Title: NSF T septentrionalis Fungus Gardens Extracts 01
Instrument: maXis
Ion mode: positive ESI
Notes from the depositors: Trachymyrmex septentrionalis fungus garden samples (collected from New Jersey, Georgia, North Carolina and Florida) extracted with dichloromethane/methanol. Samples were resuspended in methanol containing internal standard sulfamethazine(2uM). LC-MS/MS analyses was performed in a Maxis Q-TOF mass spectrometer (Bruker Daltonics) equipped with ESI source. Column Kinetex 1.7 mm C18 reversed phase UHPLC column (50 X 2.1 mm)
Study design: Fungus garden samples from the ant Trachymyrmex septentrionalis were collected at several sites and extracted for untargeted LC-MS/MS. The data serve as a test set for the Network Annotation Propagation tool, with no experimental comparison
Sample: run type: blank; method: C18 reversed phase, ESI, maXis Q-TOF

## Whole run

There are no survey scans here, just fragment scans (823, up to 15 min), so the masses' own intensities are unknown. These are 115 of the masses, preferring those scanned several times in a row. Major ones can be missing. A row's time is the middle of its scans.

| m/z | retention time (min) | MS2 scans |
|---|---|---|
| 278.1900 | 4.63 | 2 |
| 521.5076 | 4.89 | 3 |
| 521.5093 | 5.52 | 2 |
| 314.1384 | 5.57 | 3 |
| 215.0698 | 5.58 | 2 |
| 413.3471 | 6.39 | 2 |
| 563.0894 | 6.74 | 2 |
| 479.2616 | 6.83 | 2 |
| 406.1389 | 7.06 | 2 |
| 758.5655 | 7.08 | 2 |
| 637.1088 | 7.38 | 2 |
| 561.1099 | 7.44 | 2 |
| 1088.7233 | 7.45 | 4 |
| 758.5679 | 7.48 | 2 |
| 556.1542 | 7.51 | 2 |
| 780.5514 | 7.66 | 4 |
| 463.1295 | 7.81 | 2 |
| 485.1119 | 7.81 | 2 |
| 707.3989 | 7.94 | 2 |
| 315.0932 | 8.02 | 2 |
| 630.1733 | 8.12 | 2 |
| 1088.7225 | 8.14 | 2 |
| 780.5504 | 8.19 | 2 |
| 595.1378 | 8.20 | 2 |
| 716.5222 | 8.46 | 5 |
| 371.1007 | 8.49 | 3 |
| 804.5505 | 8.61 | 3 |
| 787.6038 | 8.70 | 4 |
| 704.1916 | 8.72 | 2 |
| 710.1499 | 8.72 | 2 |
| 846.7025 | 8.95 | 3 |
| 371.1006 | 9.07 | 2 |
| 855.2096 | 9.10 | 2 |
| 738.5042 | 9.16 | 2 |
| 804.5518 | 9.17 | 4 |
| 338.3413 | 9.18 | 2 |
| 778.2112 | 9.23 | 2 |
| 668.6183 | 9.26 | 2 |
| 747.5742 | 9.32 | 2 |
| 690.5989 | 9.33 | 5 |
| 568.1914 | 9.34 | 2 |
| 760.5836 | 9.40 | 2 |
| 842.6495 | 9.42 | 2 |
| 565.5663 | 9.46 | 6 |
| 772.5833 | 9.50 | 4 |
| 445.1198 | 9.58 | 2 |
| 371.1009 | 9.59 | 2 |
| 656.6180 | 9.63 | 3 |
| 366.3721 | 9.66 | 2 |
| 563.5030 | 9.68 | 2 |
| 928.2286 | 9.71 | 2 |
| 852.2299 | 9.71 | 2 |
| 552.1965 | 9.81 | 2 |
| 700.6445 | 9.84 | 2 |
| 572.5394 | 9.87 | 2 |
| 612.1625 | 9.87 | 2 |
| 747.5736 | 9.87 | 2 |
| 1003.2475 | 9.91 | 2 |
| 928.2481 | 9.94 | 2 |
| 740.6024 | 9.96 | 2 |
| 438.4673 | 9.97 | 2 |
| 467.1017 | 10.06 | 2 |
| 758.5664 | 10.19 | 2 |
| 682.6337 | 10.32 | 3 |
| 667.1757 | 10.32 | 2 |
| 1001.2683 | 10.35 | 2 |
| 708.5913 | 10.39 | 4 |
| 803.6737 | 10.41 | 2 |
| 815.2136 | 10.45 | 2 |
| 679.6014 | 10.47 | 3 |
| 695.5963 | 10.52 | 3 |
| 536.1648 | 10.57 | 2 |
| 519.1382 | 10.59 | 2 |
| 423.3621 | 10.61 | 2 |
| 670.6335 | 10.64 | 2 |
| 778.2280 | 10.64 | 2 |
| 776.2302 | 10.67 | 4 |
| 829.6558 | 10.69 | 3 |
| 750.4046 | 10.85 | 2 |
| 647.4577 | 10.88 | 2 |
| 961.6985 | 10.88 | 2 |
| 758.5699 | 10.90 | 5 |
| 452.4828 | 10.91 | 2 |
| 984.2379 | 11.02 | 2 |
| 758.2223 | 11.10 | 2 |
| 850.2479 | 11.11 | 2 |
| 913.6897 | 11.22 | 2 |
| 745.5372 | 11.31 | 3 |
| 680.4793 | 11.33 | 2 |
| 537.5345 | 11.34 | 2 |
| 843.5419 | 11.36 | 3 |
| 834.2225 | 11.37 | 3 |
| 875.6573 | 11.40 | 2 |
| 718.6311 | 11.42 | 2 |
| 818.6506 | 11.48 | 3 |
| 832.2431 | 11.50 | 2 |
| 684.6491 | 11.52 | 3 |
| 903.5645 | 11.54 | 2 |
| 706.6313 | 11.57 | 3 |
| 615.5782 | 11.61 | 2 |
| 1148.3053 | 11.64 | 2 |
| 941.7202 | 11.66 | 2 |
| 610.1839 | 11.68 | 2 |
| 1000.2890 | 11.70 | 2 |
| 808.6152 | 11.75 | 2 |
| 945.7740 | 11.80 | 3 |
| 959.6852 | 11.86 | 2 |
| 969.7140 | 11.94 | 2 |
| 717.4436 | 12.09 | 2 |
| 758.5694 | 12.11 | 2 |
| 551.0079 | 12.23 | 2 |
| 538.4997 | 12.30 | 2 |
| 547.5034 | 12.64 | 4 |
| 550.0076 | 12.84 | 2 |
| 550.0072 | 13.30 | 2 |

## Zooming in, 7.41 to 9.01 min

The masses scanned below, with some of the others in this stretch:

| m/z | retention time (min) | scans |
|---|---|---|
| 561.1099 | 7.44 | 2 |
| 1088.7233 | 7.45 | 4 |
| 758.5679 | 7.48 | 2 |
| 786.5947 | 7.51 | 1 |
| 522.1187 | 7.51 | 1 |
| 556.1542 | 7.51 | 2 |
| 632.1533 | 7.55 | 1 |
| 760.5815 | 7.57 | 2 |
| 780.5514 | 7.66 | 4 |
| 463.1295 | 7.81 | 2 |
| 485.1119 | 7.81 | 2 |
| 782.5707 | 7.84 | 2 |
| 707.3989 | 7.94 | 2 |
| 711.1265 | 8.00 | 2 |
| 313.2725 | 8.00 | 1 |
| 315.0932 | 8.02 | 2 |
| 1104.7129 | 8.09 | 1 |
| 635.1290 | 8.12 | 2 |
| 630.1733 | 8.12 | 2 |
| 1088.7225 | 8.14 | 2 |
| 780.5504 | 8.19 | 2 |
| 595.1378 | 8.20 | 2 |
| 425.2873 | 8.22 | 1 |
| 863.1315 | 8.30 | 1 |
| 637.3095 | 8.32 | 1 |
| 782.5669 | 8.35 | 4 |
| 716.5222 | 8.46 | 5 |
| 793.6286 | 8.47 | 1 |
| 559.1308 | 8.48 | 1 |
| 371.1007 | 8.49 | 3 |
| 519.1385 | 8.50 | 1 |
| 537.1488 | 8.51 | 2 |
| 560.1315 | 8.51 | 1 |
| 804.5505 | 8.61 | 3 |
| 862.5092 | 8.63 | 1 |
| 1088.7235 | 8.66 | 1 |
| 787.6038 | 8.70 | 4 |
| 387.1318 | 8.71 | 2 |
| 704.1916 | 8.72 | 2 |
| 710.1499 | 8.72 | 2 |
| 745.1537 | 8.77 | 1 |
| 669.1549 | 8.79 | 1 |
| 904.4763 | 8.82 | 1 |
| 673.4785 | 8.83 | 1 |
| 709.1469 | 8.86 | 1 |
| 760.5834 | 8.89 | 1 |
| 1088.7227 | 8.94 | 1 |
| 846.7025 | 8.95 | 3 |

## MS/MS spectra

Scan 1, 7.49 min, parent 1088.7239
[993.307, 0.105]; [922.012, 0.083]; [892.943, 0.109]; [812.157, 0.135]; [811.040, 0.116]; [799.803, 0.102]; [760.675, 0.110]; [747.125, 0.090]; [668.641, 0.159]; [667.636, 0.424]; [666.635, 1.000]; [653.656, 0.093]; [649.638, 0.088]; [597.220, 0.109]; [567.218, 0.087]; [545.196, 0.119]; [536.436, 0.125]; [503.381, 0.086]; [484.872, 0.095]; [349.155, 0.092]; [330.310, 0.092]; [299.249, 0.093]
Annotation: Tentative composition C54H107NO18P+.

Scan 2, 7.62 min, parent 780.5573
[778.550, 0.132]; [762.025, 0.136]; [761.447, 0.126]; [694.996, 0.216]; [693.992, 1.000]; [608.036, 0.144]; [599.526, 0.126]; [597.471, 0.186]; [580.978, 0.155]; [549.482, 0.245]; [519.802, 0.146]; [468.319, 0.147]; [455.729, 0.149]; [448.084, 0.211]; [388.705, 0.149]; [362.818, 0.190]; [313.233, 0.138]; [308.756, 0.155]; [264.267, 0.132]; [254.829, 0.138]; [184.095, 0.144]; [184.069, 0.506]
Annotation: Tentative composition C44H79NO8P+. This scan alone may not settle the call. Some main peaks are unassigned, so the spectrum may be mixed.

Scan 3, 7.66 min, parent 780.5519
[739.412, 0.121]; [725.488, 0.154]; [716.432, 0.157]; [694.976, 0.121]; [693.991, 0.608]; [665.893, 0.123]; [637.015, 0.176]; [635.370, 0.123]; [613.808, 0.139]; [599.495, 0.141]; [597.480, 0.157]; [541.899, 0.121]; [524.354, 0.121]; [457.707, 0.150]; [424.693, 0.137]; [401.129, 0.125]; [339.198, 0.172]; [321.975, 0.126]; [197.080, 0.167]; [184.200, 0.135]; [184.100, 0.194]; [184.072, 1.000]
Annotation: Likely formula C44H78NO8P ([M+H]+, ion C44H79NO8P+). Some main peaks are unassigned, so the spectrum may be mixed.

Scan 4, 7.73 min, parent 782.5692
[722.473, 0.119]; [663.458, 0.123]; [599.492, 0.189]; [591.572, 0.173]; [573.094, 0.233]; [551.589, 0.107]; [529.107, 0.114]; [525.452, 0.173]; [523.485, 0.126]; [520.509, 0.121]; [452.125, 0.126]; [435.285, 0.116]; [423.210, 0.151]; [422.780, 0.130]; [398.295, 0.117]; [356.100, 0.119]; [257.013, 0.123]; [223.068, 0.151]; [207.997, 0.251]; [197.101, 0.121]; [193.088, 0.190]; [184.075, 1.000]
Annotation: Likely the lipid PC 36:4 (C44H80NO8P, [M+H]+).
Peak assignments:
184.075: C12H10NO+
193.088: C14H11N+•
356.100: C16H21O7P+•
435.285: C22H44O6P+
520.509: C34H66NO2+
523.485: C37H63O+
525.452: C32H61O5+
591.572: C39H75O3+ loss of C5H6NO5P
599.492: C38H65NO4+•

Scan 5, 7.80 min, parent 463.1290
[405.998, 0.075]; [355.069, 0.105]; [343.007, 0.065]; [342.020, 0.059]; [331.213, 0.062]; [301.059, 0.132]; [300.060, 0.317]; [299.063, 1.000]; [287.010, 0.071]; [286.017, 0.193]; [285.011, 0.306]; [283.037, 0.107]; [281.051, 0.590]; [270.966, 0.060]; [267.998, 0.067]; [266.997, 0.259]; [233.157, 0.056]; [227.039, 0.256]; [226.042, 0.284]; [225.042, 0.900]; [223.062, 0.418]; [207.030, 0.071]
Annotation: No formula scored well. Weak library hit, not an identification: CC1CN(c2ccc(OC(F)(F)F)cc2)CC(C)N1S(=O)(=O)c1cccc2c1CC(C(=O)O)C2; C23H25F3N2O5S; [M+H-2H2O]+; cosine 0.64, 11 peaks.

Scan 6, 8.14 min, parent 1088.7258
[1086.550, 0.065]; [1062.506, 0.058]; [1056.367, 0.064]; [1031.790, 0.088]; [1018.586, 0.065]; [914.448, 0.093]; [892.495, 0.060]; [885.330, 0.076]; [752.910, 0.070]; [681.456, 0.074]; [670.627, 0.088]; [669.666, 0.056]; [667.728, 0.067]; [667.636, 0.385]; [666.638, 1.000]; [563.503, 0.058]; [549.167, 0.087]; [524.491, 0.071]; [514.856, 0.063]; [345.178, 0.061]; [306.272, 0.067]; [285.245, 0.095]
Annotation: Tentative composition C54H107NO18P+. This scan alone may not settle the call.
Structure candidates for C54H106NO18P [M+H]+, most likely first:
MIPC t18:0/24:0, CCCCCCCCCCCCCCCCCCCCCCC(O)C(=O)NC(COP(=O)(O)OC1C(O)C(O)C(O)C(O)C1OC1OC(CO)C(O)C(O)C1O)C(O)C(O)CCCCCCCCCCCCCC (13%)
MIPC t20:0/22:0, CCCCCCCCCCCCCCCCCCCCC(O)C(=O)NC(COP(=O)(O)OC1C(O)C(O)C(O)C(O)C1OC1OC(CO)C(O)C(O)C1O)C(O)C(O)CCCCCCCCCCCCCCCC (8%)
something else (79%)
Peak assignments:
666.638: C42H84NO4+
670.627: C41H85NO3P+

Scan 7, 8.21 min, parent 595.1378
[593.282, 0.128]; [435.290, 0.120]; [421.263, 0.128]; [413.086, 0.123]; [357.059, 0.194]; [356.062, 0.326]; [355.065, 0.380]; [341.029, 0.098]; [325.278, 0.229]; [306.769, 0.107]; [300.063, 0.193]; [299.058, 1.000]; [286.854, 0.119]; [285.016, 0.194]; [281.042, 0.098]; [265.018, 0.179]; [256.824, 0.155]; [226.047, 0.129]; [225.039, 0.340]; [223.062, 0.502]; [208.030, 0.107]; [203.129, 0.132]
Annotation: Reads as siloxane background ion. This scan alone may not settle the call.

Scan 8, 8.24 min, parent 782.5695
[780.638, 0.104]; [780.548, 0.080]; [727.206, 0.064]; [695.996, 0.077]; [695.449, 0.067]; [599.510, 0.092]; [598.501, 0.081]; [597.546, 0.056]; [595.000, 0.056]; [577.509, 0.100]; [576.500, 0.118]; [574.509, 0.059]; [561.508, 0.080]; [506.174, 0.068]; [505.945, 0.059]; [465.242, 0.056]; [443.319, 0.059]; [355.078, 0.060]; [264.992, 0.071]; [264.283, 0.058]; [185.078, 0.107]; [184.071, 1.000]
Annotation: Tentative composition C44H81NO8P+.

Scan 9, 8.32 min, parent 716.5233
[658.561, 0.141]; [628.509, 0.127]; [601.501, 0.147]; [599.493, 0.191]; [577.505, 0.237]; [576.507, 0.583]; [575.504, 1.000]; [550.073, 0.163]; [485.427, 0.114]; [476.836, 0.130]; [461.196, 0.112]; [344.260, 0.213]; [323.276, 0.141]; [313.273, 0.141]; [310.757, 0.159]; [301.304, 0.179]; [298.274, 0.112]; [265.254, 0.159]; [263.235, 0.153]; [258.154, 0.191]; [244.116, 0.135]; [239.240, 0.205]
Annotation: Fragments are those of a phosphatidylethanolamine. Mass fits PE 34:2, C39H74NO8P, as [M+H]+.
Peak assignments:
298.274: C18H36NO2+
313.273: C19H37O3+
575.504: C37H67O4+ loss of C2H8NO4P
599.493: C38H65NO4+•
628.509: C36H71NO5P+ loss of C3H4O3

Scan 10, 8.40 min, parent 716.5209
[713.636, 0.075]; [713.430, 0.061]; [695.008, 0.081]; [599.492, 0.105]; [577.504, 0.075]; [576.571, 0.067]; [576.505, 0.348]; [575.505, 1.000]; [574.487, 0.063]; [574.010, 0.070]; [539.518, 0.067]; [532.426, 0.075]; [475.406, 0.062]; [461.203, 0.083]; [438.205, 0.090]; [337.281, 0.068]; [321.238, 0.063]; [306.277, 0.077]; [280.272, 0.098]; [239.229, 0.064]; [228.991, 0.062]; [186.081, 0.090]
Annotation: [M+H]+ of PE 34:2, C39H74NO8P (rule-based lipid annotation).
Peak assignments:
539.518: C38H67O+
575.505: C37H67O4+ loss of C2H8NO4P
576.571: C38H74NO2+ loss of CHO6P
599.492: C38H65NO4+•

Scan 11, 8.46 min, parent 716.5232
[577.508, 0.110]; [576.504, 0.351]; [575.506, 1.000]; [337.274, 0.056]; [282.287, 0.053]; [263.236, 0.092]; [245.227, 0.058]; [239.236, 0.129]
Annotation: Level 3: PE 34:2 | C39H74NO8P | [M+H]+.
Peak assignments:
239.236: C16H31O+
263.236: C18H31O+
337.274: C21H37O3+

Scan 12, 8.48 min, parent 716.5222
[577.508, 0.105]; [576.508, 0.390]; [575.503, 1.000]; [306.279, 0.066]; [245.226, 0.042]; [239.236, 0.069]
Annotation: phosphatidylethanolamine; PE 34:2; C39H74NO8P; [M+H]+.
Peak assignments:
239.236: C16H31O+
245.226: C18H29+
306.279: C20H36NO+
575.503: C37H67O4+ loss of C2H8NO4P

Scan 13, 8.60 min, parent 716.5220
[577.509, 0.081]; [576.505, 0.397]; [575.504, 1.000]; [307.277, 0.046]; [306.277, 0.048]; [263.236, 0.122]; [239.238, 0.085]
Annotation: phosphatidylethanolamine; PE 34:2; C39H74NO8P; [M+H]+.
Peak assignments:
263.236: C18H31O+
575.504: C37H67O4+ loss of C2H8NO4P

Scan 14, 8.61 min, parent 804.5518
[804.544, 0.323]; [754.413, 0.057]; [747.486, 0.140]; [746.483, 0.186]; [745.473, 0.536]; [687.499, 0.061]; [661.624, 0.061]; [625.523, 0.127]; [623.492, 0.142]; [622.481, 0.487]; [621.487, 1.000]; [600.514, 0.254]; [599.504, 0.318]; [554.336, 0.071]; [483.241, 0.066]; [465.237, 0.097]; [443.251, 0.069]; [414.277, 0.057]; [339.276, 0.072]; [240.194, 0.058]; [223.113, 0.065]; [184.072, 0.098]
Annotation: A weak lead: PC 36:4, C44H80NO8P, [M+Na]+.
Peak assignments:
240.194: C12H27NNaO2+
465.237: C23H39NaO6P+
599.504: C39H67O4+
600.514: C42H66NO+
746.483: C41H72NaO8P+•
804.544: C44H80NNaO8P+ precursor

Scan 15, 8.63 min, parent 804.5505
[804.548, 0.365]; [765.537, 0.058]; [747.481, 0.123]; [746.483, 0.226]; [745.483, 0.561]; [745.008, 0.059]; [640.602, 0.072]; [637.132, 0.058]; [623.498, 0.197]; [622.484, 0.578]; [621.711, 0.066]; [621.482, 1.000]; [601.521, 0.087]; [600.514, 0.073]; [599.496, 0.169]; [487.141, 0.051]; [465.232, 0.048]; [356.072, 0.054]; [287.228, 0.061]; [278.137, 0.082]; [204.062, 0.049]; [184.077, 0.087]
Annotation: A weak lead: PC 36:4, C44H80NO8P, [M+Na]+.
Peak assignments:
746.483: C41H72NaO8P+•
747.481: C40H71NNaO8P+•
765.537: C42H79NaO8P+ loss of C2HN
804.548: C44H80NNaO8P+ precursor

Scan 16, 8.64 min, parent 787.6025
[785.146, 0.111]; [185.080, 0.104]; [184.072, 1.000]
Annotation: Tentative composition C44H85NO8P+. What was isolated is the M+1 isotope of that ion.

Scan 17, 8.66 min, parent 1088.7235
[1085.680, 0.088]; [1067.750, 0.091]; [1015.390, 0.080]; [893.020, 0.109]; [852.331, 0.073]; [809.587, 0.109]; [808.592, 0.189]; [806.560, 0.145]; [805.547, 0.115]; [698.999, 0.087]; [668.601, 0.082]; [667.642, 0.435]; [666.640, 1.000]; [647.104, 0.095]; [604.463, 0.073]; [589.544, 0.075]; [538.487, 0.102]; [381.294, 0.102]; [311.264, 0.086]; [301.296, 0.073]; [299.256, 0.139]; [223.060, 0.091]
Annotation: Tentative composition C54H107NO18P+.
Peak assignments:
223.060: C11H11O5+
666.640: C42H84NO4+
806.560: C42H80NO13+
809.587: C43H86O11P+

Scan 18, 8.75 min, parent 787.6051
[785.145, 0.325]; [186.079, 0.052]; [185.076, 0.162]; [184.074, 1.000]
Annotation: Tentative composition C44H85NO8P+. What was isolated is the M+1 isotope of that ion.

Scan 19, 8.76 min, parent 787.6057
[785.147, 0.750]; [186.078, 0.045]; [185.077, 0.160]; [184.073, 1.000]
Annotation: Tentative composition C44H85NO8P+. What was isolated is the M+1 isotope of that ion.

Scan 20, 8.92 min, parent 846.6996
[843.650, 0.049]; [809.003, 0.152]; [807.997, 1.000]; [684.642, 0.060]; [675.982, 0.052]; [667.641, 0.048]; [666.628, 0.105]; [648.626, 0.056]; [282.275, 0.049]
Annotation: Tentative composition C48H96NO10+. This scan alone may not settle the call. Some main peaks are unassigned, so the spectrum may be mixed.

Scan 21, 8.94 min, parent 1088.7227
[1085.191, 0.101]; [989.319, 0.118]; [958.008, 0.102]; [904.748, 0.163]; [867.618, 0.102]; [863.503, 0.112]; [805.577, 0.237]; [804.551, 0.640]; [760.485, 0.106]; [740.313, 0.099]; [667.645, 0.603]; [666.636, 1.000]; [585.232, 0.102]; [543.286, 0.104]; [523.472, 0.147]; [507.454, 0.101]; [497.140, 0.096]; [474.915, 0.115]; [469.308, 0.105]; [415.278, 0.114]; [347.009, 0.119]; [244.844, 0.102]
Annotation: Tentative composition C54H107NO18P+.
Structure candidates for C54H106NO18P [M+H]+, most likely first:
MIPC t18:0/24:0, CCCCCCCCCCCCCCCCCCCCCCC(O)C(=O)NC(COP(=O)(O)OC1C(O)C(O)C(O)C(O)C1OC1OC(CO)C(O)C(O)C1O)C(O)C(O)CCCCCCCCCCCCCC (29%)
MIPC t20:0/22:0, CCCCCCCCCCCCCCCCCCCCC(O)C(=O)NC(COP(=O)(O)OC1C(O)C(O)C(O)C(O)C1OC1OC(CO)C(O)C(O)C1O)C(O)C(O)CCCCCCCCCCCCCCCC (9%)
something else (62%)
Peak assignments:
666.636: C42H84NO4+
804.551: C43H81O11P+•
805.577: C40H86O13P+

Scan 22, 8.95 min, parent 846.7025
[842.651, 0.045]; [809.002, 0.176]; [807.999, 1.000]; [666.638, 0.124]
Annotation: Tentative composition C48H96NO10+. Some main peaks are unassigned, so the spectrum may be mixed.

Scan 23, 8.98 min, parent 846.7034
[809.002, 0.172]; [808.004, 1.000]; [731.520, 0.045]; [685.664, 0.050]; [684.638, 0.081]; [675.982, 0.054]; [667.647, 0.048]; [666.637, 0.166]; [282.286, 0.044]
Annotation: Tentative composition C48H96NO10+. Some main peaks are unassigned, so the spectrum may be mixed.

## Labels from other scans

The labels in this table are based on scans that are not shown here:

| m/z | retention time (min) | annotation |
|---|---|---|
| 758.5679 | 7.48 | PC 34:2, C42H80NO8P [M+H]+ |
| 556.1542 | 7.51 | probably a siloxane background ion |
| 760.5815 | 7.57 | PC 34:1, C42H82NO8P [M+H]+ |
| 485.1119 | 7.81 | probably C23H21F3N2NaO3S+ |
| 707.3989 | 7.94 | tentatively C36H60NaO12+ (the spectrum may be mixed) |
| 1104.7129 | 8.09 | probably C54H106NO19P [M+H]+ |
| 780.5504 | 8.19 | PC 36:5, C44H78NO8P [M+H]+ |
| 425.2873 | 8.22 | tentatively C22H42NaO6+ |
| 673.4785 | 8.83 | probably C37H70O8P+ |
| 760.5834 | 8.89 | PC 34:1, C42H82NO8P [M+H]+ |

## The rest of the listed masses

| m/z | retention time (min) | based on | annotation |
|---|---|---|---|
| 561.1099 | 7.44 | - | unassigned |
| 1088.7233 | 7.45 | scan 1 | tentatively C54H107NO18P+ |
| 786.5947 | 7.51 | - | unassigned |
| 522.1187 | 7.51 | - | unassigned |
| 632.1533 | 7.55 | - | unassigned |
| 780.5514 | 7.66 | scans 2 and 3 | probably C44H78NO8P [M+H]+ (the spectrum may be mixed) |
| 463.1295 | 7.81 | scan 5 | unassigned |
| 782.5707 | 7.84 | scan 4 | likely PC 36:4, C44H80NO8P [M+H]+ |
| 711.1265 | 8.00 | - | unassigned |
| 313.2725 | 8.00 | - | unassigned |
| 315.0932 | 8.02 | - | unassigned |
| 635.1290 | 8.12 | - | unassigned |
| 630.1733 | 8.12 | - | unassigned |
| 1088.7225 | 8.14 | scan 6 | tentatively C54H107NO18P+ |
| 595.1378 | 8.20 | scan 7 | probably a siloxane background ion |
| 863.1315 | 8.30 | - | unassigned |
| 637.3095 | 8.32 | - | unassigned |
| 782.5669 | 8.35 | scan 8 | tentatively C44H81NO8P+ |
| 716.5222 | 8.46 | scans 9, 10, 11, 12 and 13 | PE 34:2, C39H74NO8P [M+H]+ |
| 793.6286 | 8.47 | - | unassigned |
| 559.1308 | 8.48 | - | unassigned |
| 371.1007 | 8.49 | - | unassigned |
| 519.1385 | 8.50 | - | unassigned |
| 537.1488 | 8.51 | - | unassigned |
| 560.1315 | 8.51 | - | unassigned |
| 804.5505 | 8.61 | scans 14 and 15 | tentatively PC 36:4, C44H80NO8P [M+Na]+ |
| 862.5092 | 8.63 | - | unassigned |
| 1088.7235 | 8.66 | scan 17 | tentatively C54H107NO18P+ |
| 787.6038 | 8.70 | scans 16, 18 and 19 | perhaps an isotope peak of C44H85NO8P+ |
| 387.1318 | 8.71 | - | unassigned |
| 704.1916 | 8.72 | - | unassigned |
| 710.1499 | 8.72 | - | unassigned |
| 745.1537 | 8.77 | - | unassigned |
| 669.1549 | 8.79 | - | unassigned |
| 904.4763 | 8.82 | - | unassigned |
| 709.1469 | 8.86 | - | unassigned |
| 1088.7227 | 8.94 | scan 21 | tentatively C54H107NO18P+ |
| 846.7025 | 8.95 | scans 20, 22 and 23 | tentatively C48H96NO10+ (the spectrum may be mixed) |